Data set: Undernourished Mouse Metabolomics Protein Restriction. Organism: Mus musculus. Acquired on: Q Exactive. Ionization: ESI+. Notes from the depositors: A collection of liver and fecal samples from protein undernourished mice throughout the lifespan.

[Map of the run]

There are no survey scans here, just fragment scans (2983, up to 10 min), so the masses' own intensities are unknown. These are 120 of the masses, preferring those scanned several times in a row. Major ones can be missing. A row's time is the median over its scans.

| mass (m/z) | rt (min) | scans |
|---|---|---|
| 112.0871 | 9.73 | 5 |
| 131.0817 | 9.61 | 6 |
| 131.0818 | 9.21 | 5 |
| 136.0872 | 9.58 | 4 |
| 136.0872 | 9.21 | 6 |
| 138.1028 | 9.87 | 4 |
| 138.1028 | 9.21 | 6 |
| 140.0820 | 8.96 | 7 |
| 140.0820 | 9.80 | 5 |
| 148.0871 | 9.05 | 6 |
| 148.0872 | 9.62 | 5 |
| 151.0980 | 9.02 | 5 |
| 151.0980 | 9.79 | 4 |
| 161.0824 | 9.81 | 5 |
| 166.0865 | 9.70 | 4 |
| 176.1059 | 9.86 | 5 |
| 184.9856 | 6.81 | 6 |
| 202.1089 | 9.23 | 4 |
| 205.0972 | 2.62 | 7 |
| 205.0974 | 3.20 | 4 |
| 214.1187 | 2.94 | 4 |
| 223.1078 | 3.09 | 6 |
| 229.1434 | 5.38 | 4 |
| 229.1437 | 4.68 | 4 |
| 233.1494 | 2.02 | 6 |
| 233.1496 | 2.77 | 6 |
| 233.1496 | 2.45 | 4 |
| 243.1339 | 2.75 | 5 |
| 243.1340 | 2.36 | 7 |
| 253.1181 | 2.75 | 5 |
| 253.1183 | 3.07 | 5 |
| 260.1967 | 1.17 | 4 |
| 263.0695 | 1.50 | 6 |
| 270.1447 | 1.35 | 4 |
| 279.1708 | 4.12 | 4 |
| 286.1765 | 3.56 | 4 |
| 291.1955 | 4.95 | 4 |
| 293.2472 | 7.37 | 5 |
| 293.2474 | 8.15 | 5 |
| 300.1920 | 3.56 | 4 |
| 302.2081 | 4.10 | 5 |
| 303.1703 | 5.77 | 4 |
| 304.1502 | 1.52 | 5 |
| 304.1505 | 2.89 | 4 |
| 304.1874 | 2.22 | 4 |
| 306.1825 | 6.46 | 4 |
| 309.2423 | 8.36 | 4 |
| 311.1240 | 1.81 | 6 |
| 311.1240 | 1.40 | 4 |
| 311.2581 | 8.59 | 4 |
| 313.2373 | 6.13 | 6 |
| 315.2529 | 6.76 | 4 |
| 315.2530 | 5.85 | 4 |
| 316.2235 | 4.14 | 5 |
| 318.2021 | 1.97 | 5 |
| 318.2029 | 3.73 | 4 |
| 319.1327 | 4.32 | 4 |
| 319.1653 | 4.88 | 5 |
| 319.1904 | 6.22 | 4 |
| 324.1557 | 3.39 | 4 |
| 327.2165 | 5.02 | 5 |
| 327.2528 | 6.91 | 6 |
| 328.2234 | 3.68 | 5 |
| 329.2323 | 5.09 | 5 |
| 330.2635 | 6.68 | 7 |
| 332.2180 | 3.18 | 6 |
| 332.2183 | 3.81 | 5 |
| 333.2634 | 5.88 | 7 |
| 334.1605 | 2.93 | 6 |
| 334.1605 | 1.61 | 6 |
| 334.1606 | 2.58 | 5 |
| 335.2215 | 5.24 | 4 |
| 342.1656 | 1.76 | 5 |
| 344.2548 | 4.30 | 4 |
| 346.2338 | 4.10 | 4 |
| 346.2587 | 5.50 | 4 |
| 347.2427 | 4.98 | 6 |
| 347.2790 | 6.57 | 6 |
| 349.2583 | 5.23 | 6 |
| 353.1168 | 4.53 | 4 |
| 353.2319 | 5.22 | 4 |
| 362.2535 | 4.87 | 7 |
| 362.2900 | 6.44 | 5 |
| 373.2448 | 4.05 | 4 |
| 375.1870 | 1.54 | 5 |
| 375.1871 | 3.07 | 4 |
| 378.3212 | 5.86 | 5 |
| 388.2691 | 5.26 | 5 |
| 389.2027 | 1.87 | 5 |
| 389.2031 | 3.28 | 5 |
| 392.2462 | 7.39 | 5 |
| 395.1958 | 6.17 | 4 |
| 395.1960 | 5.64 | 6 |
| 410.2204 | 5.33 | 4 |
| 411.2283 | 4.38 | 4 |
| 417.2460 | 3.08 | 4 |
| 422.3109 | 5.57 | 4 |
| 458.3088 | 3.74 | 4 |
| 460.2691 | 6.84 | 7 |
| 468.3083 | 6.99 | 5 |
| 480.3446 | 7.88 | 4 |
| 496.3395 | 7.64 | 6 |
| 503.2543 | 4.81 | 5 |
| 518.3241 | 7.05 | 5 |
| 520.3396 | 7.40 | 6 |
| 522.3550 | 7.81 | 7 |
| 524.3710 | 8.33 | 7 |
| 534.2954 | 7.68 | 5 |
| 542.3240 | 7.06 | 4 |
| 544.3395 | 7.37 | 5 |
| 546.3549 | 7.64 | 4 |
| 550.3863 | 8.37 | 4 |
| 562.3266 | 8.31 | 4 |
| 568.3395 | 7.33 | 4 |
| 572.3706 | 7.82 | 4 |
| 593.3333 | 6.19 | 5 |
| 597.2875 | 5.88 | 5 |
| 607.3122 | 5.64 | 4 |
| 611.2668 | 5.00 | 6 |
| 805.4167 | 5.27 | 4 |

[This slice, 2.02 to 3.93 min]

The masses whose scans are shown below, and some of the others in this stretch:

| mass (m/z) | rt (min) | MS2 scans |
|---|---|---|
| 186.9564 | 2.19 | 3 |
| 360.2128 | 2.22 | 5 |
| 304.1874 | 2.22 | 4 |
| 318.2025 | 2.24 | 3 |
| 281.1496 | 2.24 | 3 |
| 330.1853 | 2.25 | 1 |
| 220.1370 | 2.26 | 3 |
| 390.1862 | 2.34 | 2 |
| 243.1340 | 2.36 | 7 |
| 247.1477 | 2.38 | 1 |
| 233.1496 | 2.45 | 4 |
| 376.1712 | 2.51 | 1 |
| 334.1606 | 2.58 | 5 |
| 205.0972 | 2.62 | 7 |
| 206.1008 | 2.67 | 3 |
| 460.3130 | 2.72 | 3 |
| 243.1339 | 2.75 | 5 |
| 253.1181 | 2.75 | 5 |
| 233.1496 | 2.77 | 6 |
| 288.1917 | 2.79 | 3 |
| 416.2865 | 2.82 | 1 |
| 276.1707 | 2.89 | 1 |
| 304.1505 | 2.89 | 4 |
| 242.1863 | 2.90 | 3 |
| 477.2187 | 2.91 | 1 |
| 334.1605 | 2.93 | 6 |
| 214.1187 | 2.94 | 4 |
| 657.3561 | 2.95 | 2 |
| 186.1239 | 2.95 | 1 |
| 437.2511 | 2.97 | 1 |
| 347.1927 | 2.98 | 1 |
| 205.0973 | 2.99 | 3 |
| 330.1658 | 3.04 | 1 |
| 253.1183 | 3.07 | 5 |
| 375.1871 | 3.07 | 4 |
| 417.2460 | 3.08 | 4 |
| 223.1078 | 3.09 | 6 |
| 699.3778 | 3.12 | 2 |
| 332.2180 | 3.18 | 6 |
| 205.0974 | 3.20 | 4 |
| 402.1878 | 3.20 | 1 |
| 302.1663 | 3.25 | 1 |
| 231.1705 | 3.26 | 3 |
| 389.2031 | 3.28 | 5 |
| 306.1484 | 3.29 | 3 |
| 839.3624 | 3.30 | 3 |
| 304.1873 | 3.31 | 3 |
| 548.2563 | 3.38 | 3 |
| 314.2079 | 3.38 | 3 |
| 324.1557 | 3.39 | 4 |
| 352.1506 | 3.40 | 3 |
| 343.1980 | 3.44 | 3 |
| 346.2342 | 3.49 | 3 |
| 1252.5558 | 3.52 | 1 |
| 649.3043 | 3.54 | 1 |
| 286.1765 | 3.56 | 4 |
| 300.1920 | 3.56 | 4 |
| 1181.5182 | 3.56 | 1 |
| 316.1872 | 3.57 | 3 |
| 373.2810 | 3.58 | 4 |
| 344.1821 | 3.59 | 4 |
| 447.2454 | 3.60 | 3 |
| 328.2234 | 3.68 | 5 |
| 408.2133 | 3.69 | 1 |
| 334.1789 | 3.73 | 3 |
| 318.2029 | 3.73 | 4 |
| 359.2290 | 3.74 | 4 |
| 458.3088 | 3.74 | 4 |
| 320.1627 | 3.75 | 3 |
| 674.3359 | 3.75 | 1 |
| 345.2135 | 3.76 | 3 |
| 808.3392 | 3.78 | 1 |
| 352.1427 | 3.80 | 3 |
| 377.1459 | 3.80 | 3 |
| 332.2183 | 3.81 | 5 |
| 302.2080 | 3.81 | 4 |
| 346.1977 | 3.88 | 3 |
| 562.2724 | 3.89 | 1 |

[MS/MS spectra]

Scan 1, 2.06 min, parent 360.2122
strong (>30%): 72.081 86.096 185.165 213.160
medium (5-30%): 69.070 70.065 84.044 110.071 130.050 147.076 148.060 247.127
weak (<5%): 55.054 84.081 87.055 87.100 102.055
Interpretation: Likely formula C16H29N3O6 ([M+H]+, ion C16H30N3O6+). Likely class: Polypeptides.
Fragment ions:
213.160 C11H21N2O2+
185.165 C10H21N2O+
148.060 C5H10NO4+
147.076 C5H11N2O3+
130.050 C5H8NO3+
110.071 C5H8N3+
86.096 C5H12N+
84.044 C4H6NO+
72.081 C4H10N+
70.065 C4H8N+
69.070 C5H9+
Ranked candidates for C16H29N3O6 [M+H]+:
Ile-Val-Glu, CCC(C)C(N)C(=O)NC(C(=O)NC(CCC(=O)O)C(=O)O)C(C)C 0.48
Leu-Val-Glu, CC(C)CC(N)C(=O)NC(C(=O)NC(CCC(=O)O)C(=O)O)C(C)C 0.06
Val-Ile-Glu, CCC(C)C(NC(=O)C(N)C(C)C)C(=O)NC(CCC(=O)O)C(=O)O 0.04
other 0.42

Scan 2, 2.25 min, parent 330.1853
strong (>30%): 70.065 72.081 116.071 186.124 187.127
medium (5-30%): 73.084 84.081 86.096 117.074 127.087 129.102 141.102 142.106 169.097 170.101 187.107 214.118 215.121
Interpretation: [M+H]+ of C14H24N4O5; a weak lead is Asn-Val-Pro, CC(C)C(NC(=O)C(N)CC(N)=O)C(=O)N1CCCC1C(=O)O or something close to it. Likely class: Carboxylic acids and derivatives. What was isolated is the M+1 isotope of that ion.

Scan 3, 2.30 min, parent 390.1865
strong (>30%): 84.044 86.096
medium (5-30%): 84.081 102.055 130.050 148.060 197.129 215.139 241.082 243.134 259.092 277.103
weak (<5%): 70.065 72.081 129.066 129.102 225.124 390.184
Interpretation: [M+H]+ of C16H27N3O8; a weak lead is Leu-Glu-Glu, CC(C)CC(N)C(=O)NC(CCC(=O)O)C(=O)NC(CCC(=O)O)C(=O)O or something close to it. Likely class: Polypeptides.
Fragment ions:
390.184 precursor
277.103 C10H17N2O7+
259.092 C10H15N2O6+
243.134 C11H19N2O4+
241.082 C10H13N2O5+
215.139 C10H19N2O3+
197.129 C10H17N2O2+
148.060 C5H10NO4+
130.050 C5H8NO3+
129.102 C6H13N2O+
102.055 C4H8NO2+
86.096 C5H12N+
84.081 C5H10N+
84.044 C4H6NO+
70.065 C4H8N+
Ranked candidates for C16H27N3O8 [M+H]+:
Leu-Glu-Glu, CC(C)CC(N)C(=O)NC(CCC(=O)O)C(=O)NC(CCC(=O)O)C(=O)O 0.40
Ile-Glu-Glu, CCC(C)C(N)C(=O)NC(CCC(=O)O)C(=O)NC(CCC(=O)O)C(=O)O 0.06
other 0.54

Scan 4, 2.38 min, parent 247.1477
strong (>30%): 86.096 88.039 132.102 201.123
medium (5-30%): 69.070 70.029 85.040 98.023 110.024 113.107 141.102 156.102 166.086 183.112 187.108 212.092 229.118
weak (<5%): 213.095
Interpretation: Likely formula C10H19N3O4 ([M+H]+, ion C10H20N3O4+). What was isolated is the M+1 isotope of that ion.

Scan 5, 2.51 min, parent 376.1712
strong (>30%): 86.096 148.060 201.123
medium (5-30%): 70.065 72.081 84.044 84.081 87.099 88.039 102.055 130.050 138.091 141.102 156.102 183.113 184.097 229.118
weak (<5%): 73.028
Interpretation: Likely formula C15H25N3O8 ([M+H]+, ion C15H26N3O8+).
Fragment ions:
229.118 C10H17N2O4+
201.123 C9H17N2O3+
184.097 C9H14NO3+
183.113 C9H15N2O2+
156.102 C8H14NO2+
148.060 C5H10NO4+
141.102 C7H13N2O+
138.091 C8H12NO+
130.050 C5H8NO3+
102.055 C4H8NO2+
88.039 C3H6NO2+
86.096 C5H12N+
84.081 C5H10N+
84.044 C4H6NO+
73.028 C3H5O2+
72.081 C4H10N+
70.065 C4H8N+
Ranked candidates for C15H25N3O8 [M+H]+:
Asp-Ile-Glu, CCC(C)C(NC(=O)C(N)CC(=O)O)C(=O)NC(CCC(=O)O)C(=O)O 0.07
Asp-Leu-Glu, CC(C)CC(NC(=O)C(N)CC(=O)O)C(=O)NC(CCC(=O)O)C(=O)O 0.05
other 0.88

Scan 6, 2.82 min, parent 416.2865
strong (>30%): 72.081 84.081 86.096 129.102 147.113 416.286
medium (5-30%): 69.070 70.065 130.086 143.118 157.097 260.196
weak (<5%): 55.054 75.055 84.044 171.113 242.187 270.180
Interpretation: Likely formula C19H37N5O5 ([M+H]+, ion C19H38N5O5+). Likely class: Polypeptides.
Fragment ions:
416.286 precursor
260.196 C12H26N3O3+
157.097 C7H13N2O2+
147.113 C6H15N2O2+
143.118 C7H15N2O+
130.086 C6H12NO2+
129.102 C6H13N2O+
86.096 C5H12N+
84.081 C5H10N+
72.081 C4H10N+
70.065 C4H8N+
69.070 C5H9+

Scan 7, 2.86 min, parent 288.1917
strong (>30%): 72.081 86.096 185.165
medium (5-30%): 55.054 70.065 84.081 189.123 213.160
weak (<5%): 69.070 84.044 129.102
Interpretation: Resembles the [M+H]+ spectrum of Leucylvaline (CC(C)CC(N)C(=O)NC(C(=O)O)C(C)C, m/z 231.1703); the precursor differs by +C2H3NO. Formula C13H25N3O4, [M+H]+. Treat the relationship as a lead only.
Fragment ions:
189.123 C8H17N2O3+
185.165 C10H21N2O+
129.102 C6H13N2O+
86.096 C5H12N+
72.081 C4H10N+
70.065 C4H8N+
69.070 C5H9+
55.054 C4H7+

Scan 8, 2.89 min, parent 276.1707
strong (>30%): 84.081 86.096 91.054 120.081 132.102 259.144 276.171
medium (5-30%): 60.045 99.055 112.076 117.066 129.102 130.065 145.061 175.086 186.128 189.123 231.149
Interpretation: Likely formula C15H21N3O2 ([M+H]+, ion C15H22N3O2+). Likely class: Carboxylic acids and derivatives.
Fragment ions:
276.171 precursor
259.144 C15H19N2O2+
231.149 C14H19N2O+
186.128 C13H16N+
175.086 C10H11N2O+
132.102 C6H14NO2+
130.065 C9H8N+
129.102 C6H13N2O+
120.081 C8H10N+
117.066 C4H9N2O2+
112.076 C6H10NO+
99.055 C4H7N2O+
91.054 C7H7+
86.096 C5H12N+
84.081 C5H10N+
60.045 C2H6NO+
Ranked candidates for C15H21N3O2 [M+H]+:
3-(4-aminobutyl)-6-benzylpiperazine-2,5-dione, NCCCCC1NC(=O)C(Cc2ccccc2)NC1=O 0.17
CC(C)(N)CC1NC(=O)C(Cc2ccccc2)NC1=O (in silico) 0.05
other 0.78

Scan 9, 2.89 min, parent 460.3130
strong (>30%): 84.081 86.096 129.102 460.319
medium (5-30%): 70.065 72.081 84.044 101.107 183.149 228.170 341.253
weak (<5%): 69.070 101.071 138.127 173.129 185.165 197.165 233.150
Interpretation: Likely formula C21H41N5O6 ([M+H]+, ion C21H42N5O6+).
Fragment ions:
341.253 C17H33N4O3+
228.170 C11H22N3O2+
183.149 C10H19N2O+
173.129 C8H17N2O2+
129.102 C6H13N2O+
101.107 C5H13N2+
86.096 C5H12N+
84.081 C5H10N+
84.044 C4H6NO+
72.081 C4H10N+
70.065 C4H8N+
Ranked candidates for C21H41N5O6 [M+H]+:
CC(C)CC(NC(=O)C(NC(=O)C(N)CCCCN)C(C)C)C(=O)NC(C(=O)O)C(C)O (in silico) 0.08
CCC(C)C(NC(=O)C(NC(=O)C(N)CCCCN)C(C)C)C(=O)NC(C(=O)O)C(C)O (in silico) 0.03
other 0.89

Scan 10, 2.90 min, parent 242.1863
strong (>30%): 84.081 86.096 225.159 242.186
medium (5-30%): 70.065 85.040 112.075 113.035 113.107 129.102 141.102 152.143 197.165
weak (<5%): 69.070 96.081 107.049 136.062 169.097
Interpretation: Likely formula C12H23N3O2 ([M+H]+, ion C12H24N3O2+).
Fragment ions:
242.186 precursor
225.159 C12H21N2O2+
197.165 C11H21N2O+
169.097 C8H13N2O2+
152.143 C10H18N+
141.102 C7H13N2O+
129.102 C6H13N2O+
113.107 C6H13N2+
113.035 C4H5N2O2+
112.075 C6H10NO+
107.049 C7H7O+
96.081 C6H10N+
86.096 C5H12N+
85.040 C3H5N2O+
84.081 C5H10N+
70.065 C4H8N+
69.070 C5H9+
Ranked candidates for C12H23N3O2 [M+H]+:
3-(4-aminobutyl)-6-(2-methylpropyl)piperazine-2,5-dione, CC(C)CC1NC(=O)C(CCCCN)NC1=O 0.40
3-(4-aminobutyl)-6-[(2S)-butan-2-yl]piperazine-2,5-dione, CCC(C)C1NC(=O)C(CCCCN)NC1=O (in silico) 0.10
other 0.50

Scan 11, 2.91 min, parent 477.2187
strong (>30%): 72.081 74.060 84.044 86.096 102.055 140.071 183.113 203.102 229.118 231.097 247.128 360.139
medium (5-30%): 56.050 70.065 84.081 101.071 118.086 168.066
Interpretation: Likely formula C19H32N4O10 ([M+H]+, ion C19H33N4O10+). Likely class: Polypeptides.
Fragment ions:
360.139 C14H22N3O8+
247.128 C10H19N2O5+
231.097 C9H15N2O5+
229.118 C10H17N2O4+
203.102 C8H15N2O4+
183.113 C9H15N2O2+
168.066 C8H10NO3+
140.071 C7H10NO2+
118.086 C5H12NO2+
102.055 C4H8NO2+
101.071 C4H9N2O+
86.096 C5H12N+
84.081 C5H10N+
84.044 C4H6NO+
74.060 C3H8NO+
72.081 C4H10N+
70.065 C4H8N+
56.050 C3H6N+
Ranked candidates for C19H32N4O10 [M+H]+:
CC(C)C(NC(=O)C(CCC(=O)O)NC(=O)C(CCC(=O)O)NC(=O)C(N)C(C)O)C(=O)O (in silico) 0.16
other 0.84

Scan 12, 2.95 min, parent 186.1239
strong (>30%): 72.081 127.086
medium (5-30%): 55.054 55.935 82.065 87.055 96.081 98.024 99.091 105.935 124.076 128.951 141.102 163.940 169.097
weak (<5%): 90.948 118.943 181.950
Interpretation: Tentative composition C8H16N3O2+. Likely class: Carboxylic acids and derivatives. May be an in-source fragment.
Fragment ions:
169.097 C8H13N2O2+
141.102 C7H13N2O+
127.086 C6H11N2O+
124.076 C7H10NO+
99.091 C5H11N2+
98.024 C4H4NO2+
96.081 C6H10N+
87.055 C3H7N2O+
82.065 C5H8N+
72.081 C4H10N+
55.054 C4H7+

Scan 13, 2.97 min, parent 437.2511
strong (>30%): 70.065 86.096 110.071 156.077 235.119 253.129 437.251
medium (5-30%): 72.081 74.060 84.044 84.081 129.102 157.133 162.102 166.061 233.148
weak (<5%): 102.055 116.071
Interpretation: Likely formula C20H32N6O5 ([M+H]+, ion C20H33N6O5+). Likely class: Polypeptides.
Fragment ions:
437.251 precursor
253.129 C11H17N4O3+
235.119 C11H15N4O2+
166.061 C7H8N3O2+
162.102 C9H12N3+
157.133 C8H17N2O+
156.077 C6H10N3O2+
129.102 C6H13N2O+
110.071 C5H8N3+
102.055 C4H8NO2+
86.096 C5H12N+
84.081 C5H10N+
84.044 C4H6NO+
74.060 C3H8NO+
72.081 C4H10N+
70.065 C4H8N+
Ranked candidates for C20H32N6O5 [M+H]+:
CCC(C)C(NC(=O)C(C)N)C(=O)N1CCCC1C(=O)NC(Cc1cnc[nH]1)C(=O)O (in silico) 0.08
CC(C)CC(NC(=O)C(C)N)C(=O)N1CCCC1C(=O)NC(Cc1cnc[nH]1)C(=O)O (in silico) 0.07
other 0.85

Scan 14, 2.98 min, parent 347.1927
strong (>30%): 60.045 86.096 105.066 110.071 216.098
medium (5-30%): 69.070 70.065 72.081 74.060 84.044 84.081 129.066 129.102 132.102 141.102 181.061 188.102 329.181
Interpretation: [M+H]+ of C14H26N4O6; a weak lead is Ser-Gln-Ile, CCC(C)C(NC(=O)C(CCC(N)=O)NC(=O)C(N)CO)C(=O)O or something close to it. Likely class: Carboxylic acids and derivatives.
Fragment ions:
329.181 C14H25N4O5+
216.098 C8H14N3O4+
188.102 C7H14N3O3+
181.061 C8H9N2O3+
141.102 C7H13N2O+
132.102 C6H14NO2+
129.102 C6H13N2O+
129.066 C5H9N2O2+
110.071 C5H8N3+
105.066 C3H9N2O2+
86.096 C5H12N+
84.081 C5H10N+
84.044 C4H6NO+
74.060 C3H8NO+
72.081 C4H10N+
70.065 C4H8N+
69.070 C5H9+
60.045 C2H6NO+
Ranked candidates for C14H26N4O6 [M+H]+:
Ser-Gln-Ile, CCC(C)C(NC(=O)C(CCC(N)=O)NC(=O)C(N)CO)C(=O)O 0.13
Ser-Gln-Leu, CC(C)CC(NC(=O)C(CCC(N)=O)NC(=O)C(N)CO)C(=O)O 0.10
other 0.77

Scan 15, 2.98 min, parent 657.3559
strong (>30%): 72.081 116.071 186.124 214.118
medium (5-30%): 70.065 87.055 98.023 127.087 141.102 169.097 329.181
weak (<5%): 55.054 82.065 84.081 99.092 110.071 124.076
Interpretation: Likely formula C14H24N4O5 ([2M+H]+, ion C28H49N8O10+). Likely class: Carboxylic acids and derivatives. This ion alone may not settle the call.
Fragment ions:
214.118 C9H16N3O3+
186.124 C8H16N3O2+
169.097 C8H13N2O2+
141.102 C7H13N2O+
127.087 C6H11N2O+
124.076 C7H10NO+
116.071 C5H10NO2+
98.023 C4H4NO2+
87.055 C3H7N2O+
72.081 C4H10N+
70.065 C4H8N+

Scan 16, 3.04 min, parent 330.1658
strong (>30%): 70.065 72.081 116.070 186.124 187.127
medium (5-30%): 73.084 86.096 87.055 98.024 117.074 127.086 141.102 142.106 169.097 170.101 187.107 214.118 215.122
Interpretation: Appears at about the same time as scan 14, and together they fit one molecule, C14H26N4O6, as [M+H]+ there and [M+H-NH3]+ here. The ion is then C14H24N3O6+.
Fragment ions:
214.118 C9H16N3O3+
187.107 C8H15N2O3+
186.124 C8H16N3O2+
169.097 C8H13N2O2+
141.102 C7H13N2O+
127.086 C6H11N2O+
116.070 C5H10NO2+
98.024 C4H4NO2+
87.055 C3H7N2O+
86.096 C5H12N+
72.081 C4H10N+
70.065 C4H8N+

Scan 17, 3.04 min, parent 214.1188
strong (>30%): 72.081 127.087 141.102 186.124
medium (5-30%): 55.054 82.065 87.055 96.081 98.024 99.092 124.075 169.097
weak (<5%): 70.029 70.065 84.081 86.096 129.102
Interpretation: Composition C9H16N3O3+; not identified further. Likely class: Carboxylic acids and derivatives.
Fragment ions:
186.124 C8H16N3O2+
169.097 C8H13N2O2+
141.102 C7H13N2O+
127.087 C6H11N2O+
124.075 C7H10NO+
99.092 C5H11N2+
98.024 C4H4NO2+
96.081 C6H10N+
87.055 C3H7N2O+
84.081 C5H10N+
82.065 C5H8N+
72.081 C4H10N+
55.054 C4H7+
Ranked candidates:
Asn-Val, CC(C)C(NC(=O)C(N)CC(N)=O)C(=O)O as [M+H-H2O]+ 0.22
2-[(2S,5S)-3,6-dioxo-5-propan-2-ylpiperazin-2-yl]acetamide, CC(C)C1NC(=O)C(CC(N)=O)NC1=O as [M+H]+ (in silico) 0.13
other 0.65

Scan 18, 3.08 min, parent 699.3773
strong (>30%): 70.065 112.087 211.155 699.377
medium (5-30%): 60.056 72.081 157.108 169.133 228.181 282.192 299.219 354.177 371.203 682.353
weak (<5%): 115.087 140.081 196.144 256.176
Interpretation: Fragments with one fitting formula: 169.133 C9H17N2O+, 157.108 C6H13N4O+, 112.087 C5H10N3+, 72.081 C4H10N+, 70.065 C4H8N+. Commonly read as 70.065 (proline immonium), though other structures fit. Formula candidates: C38H48FN8O4+, score 0.22; C28H55N6O14+, score 0.18. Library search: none.

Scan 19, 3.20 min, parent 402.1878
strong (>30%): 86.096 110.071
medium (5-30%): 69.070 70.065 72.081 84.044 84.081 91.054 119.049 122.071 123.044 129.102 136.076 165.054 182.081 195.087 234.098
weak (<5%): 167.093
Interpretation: Fragments with one fitting formula: 136.076 C8H10NO+, 129.102 C6H13N2O+, 123.044 C7H7O2+, 122.071 C6H8N3+, 110.071 C5H8N3+, 91.054 C7H7+, 86.096 C5H12N+, 84.081 C5H10N+, 84.044 C4H6NO+, 72.081 C4H10N+, 70.065 C4H8N+, 69.070 C5H9+. Commonly read as 136.076 (tyrosine immonium), 110.071 (histidine immonium), 86.096 (leucine or isoleucine immonium), though other structures fit. Formula candidates: C18H32N3O3S2+, score 0.45. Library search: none.

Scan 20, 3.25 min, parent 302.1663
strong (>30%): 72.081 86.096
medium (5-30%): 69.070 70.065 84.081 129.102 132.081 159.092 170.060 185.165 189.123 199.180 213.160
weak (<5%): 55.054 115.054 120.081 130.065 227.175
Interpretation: Fragments with one fitting formula: 132.081 C9H10N+, 129.102 C6H13N2O+, 86.096 C5H12N+, 84.081 C5H10N+, 72.081 C4H10N+, 70.065 C4H8N+, 69.070 C5H9+. Commonly read as 86.096 (leucine or isoleucine immonium), though other structures fit. No confident formula. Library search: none.

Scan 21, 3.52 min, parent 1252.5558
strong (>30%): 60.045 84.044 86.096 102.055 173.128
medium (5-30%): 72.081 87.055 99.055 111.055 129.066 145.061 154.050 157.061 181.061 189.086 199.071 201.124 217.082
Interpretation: Fragments with one fitting formula: 173.128 C8H17N2O2+, 157.061 C6H9N2O3+, 154.050 C7H8NO3+, 145.061 C5H9N2O3+, 129.066 C5H9N2O2+, 111.055 C5H7N2O+, 102.055 C4H8NO2+, 99.055 C4H7N2O+, 87.055 C3H7N2O+, 86.096 C5H12N+, 84.044 C4H6NO+, 72.081 C4H10N+, 60.045 C2H6NO+. Commonly read as 86.096 (leucine or isoleucine immonium), 84.044 (glutamate or glutamine fragment), though other structures fit. No confident formula. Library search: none.

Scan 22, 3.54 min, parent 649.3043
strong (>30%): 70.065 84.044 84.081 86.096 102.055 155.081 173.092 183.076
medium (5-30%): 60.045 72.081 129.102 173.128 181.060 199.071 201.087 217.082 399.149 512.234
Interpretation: Likely formula C26H44N6O13 ([M+H]+, ion C26H45N6O13+).
Fragment ions:
217.082 C8H13N2O5+
201.087 C8H13N2O4+
199.071 C8H11N2O4+
183.076 C8H11N2O3+
181.060 C8H9N2O3+
173.128 C8H17N2O2+
173.092 C7H13N2O3+
155.081 C7H11N2O2+
129.102 C6H13N2O+
102.055 C4H8NO2+
86.096 C5H12N+
84.081 C5H10N+
84.044 C4H6NO+
72.081 C4H10N+
70.065 C4H8N+
60.045 C2H6NO+

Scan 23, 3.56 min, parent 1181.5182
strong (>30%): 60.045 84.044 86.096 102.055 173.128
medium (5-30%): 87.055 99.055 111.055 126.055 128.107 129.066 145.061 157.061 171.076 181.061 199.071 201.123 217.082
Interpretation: Fragments with one fitting formula: 173.128 C8H17N2O2+, 171.076 C7H11N2O3+, 157.061 C6H9N2O3+, 145.061 C5H9N2O3+, 129.066 C5H9N2O2+, 128.107 C7H14NO+, 126.055 C6H8NO2+, 111.055 C5H7N2O+, 102.055 C4H8NO2+, 99.055 C4H7N2O+, 87.055 C3H7N2O+, 86.096 C5H12N+, 84.044 C4H6NO+, 60.045 C2H6NO+. Commonly read as 86.096 (leucine or isoleucine immonium), 84.044 (glutamate or glutamine fragment), though other structures fit. No confident formula. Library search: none.

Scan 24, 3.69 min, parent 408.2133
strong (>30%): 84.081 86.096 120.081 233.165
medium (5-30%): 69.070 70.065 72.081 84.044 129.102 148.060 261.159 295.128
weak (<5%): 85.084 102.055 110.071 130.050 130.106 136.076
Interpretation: Likely formula C20H29N3O6 ([M+H]+, ion C20H30N3O6+). Likely class: Polypeptides.
Fragment ions:
295.128 C14H19N2O5+
261.159 C15H21N2O2+
233.165 C14H21N2O+
148.060 C5H10NO4+
129.102 C6H13N2O+
120.081 C8H10N+
110.071 C5H8N3+
86.096 C5H12N+
84.081 C5H10N+
84.044 C4H6NO+
72.081 C4H10N+
70.065 C4H8N+
69.070 C5H9+
Ranked candidates for C20H29N3O6 [M+H]+:
Leu-Phe-Glu, CC(C)CC(N)C(=O)NC(Cc1ccccc1)C(=O)NC(CCC(=O)O)C(=O)O 0.28
Ile-Phe-Glu, CCC(C)C(N)C(=O)NC(Cc1ccccc1)C(=O)NC(CCC(=O)O)C(=O)O 0.17
other 0.55

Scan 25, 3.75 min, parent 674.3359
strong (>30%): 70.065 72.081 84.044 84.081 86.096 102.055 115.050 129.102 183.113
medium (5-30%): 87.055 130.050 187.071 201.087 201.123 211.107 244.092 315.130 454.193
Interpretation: Fragments with one fitting formula: 130.050 C5H8NO3+, 129.102 C6H13N2O+, 115.050 C4H7N2O2+, 102.055 C4H8NO2+, 87.055 C3H7N2O+, 86.096 C5H12N+, 84.081 C5H10N+, 84.044 C4H6NO+, 72.081 C4H10N+, 70.065 C4H8N+. Commonly read as 86.096 (leucine or isoleucine immonium), 84.081 (lysine or pipecolate immonium), 84.044 (glutamate or glutamine fragment), though other structures fit. Formula candidates: C28H48N7O12+, score 0.14. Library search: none.

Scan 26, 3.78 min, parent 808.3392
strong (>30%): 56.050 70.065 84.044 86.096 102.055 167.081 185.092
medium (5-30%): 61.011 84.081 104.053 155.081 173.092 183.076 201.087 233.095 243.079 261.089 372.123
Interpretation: Fragments with one fitting formula: 173.092 C7H13N2O3+, 167.081 C8H11N2O2+, 155.081 C7H11N2O2+, 102.055 C4H8NO2+, 86.096 C5H12N+, 84.081 C5H10N+, 84.044 C4H6NO+, 70.065 C4H8N+, 56.050 C3H6N+. Commonly read as 86.096 (leucine or isoleucine immonium), 84.081 (lysine or pipecolate immonium), 84.044 (glutamate or glutamine fragment), though other structures fit. No confident formula. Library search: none.

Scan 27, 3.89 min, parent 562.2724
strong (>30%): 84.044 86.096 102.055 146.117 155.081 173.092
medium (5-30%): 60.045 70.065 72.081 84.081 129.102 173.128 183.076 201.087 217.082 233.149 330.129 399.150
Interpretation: Tentative composition C23H40N5O11+. This spectrum alone may not be enough to confirm it.
Fragment ions:
399.150 C16H23N4O8+
330.129 C13H20N3O7+
233.149 C10H21N2O4+
217.082 C8H13N2O5+
201.087 C8H13N2O4+
183.076 C8H11N2O3+
173.128 C8H17N2O2+
173.092 C7H13N2O3+
155.081 C7H11N2O2+
146.117 C7H16NO2+
129.102 C6H13N2O+
102.055 C4H8NO2+
86.096 C5H12N+
84.081 C5H10N+
84.044 C4H6NO+
72.081 C4H10N+
70.065 C4H8N+
60.045 C2H6NO+

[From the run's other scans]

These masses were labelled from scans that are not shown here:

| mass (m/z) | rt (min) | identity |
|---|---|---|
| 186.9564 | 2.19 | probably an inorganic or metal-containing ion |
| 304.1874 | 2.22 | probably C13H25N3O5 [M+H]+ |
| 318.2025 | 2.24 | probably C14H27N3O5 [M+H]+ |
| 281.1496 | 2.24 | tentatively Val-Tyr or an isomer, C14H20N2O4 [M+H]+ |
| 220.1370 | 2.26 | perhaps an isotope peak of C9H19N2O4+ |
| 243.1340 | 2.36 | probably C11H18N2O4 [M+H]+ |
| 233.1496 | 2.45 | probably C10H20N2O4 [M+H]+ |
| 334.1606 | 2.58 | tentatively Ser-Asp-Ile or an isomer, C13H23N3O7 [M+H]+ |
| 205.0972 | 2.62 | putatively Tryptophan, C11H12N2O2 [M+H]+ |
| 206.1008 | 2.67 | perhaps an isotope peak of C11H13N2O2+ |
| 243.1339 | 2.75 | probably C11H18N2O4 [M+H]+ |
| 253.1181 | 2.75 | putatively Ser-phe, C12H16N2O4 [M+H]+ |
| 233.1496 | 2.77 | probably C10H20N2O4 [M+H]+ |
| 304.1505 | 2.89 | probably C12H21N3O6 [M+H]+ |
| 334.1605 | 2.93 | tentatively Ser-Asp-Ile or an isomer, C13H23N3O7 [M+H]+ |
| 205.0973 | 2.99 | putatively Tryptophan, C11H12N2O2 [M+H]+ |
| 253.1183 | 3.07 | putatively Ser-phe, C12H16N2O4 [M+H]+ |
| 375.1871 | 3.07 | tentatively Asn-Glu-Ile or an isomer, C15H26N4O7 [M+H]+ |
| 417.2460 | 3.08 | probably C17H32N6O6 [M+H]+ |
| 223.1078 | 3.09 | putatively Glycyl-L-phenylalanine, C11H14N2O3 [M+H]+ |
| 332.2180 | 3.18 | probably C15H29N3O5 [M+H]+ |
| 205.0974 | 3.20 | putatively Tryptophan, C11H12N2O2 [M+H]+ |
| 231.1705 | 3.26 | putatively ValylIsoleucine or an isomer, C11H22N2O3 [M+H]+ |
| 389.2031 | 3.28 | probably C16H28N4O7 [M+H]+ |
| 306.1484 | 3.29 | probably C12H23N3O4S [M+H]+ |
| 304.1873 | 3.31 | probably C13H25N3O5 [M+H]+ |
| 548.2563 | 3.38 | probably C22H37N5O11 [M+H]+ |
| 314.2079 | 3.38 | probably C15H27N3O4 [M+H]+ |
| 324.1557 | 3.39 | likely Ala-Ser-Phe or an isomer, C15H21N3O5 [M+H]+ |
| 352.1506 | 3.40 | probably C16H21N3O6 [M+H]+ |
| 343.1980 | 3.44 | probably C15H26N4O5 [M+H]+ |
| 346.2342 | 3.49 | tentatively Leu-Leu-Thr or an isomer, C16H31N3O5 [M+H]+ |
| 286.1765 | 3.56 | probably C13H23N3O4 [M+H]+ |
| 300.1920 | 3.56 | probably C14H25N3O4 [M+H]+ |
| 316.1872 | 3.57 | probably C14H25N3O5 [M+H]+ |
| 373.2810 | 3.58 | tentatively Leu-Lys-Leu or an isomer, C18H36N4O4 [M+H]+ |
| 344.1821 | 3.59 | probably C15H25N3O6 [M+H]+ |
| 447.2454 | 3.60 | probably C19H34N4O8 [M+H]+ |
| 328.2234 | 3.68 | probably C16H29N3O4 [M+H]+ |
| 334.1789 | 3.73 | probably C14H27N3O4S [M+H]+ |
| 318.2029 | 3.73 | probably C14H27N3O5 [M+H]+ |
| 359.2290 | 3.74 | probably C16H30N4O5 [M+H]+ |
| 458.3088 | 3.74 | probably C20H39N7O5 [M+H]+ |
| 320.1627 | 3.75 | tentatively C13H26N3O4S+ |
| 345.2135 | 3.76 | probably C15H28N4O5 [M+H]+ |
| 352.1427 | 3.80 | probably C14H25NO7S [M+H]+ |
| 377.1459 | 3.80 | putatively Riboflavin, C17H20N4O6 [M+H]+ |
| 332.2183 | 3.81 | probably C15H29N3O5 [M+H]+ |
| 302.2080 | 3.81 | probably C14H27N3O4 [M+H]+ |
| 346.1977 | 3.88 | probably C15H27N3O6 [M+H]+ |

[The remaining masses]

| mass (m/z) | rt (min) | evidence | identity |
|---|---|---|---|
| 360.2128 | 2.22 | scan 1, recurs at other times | probably C16H29N3O6 [M+H]+ (perhaps background, or a peak's tail) |
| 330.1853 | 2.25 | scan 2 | perhaps an isotope peak of C14H25N4O5+ |
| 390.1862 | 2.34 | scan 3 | tentatively Leu-Glu-Glu or an isomer, C16H27N3O8 [M+H]+ |
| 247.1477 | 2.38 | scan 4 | perhaps an isotope peak of C10H20N3O4+ |
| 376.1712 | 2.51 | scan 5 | probably C15H25N3O8 [M+H]+ |
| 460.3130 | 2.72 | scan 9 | probably C21H41N5O6 [M+H]+ |
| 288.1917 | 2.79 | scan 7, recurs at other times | probably C13H25N3O4 [M+H]+ (perhaps background, or a peak's tail) |
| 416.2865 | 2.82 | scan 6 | probably C19H37N5O5 [M+H]+ |
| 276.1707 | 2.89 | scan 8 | probably C15H21N3O2 [M+H]+ |
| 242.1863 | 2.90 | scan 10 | probably C12H23N3O2 [M+H]+ |
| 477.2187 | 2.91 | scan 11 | probably C19H32N4O10 [M+H]+ |
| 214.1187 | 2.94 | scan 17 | C9H16N3O3+ |
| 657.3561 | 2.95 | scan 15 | probably C14H24N4O5 [2M+H]+ |
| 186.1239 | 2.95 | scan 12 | tentatively C8H16N3O2+ |
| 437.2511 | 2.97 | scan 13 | probably C20H32N6O5 [M+H]+ |
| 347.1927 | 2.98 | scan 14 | tentatively Ser-Gln-Ile or an isomer, C14H26N4O6 [M+H]+ |
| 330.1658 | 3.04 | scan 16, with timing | probably [M+H-NH3]+ of the molecule that gives 347.1927 (tentatively Ser-Gln-Ile or an isomer) |
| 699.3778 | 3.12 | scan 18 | no label |
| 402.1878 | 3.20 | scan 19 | no label |
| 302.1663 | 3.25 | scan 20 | no label |
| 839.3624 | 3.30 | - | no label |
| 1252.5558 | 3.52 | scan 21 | no label |
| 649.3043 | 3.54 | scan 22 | probably C26H44N6O13 [M+H]+ |
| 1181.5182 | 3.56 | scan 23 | no label |
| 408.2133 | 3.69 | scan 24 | probably C20H29N3O6 [M+H]+ |
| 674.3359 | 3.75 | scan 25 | no label |
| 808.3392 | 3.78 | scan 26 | no label |
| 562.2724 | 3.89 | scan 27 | tentatively C23H40N5O11+ |

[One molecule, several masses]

- At 2.98 min, 2 masses probably come from one molecule, tentatively Ser-Gln-Ile or an isomer (C14H26N4O6): 347.1927 [M+H]+ and 330.1658 [M+H-NH3]+.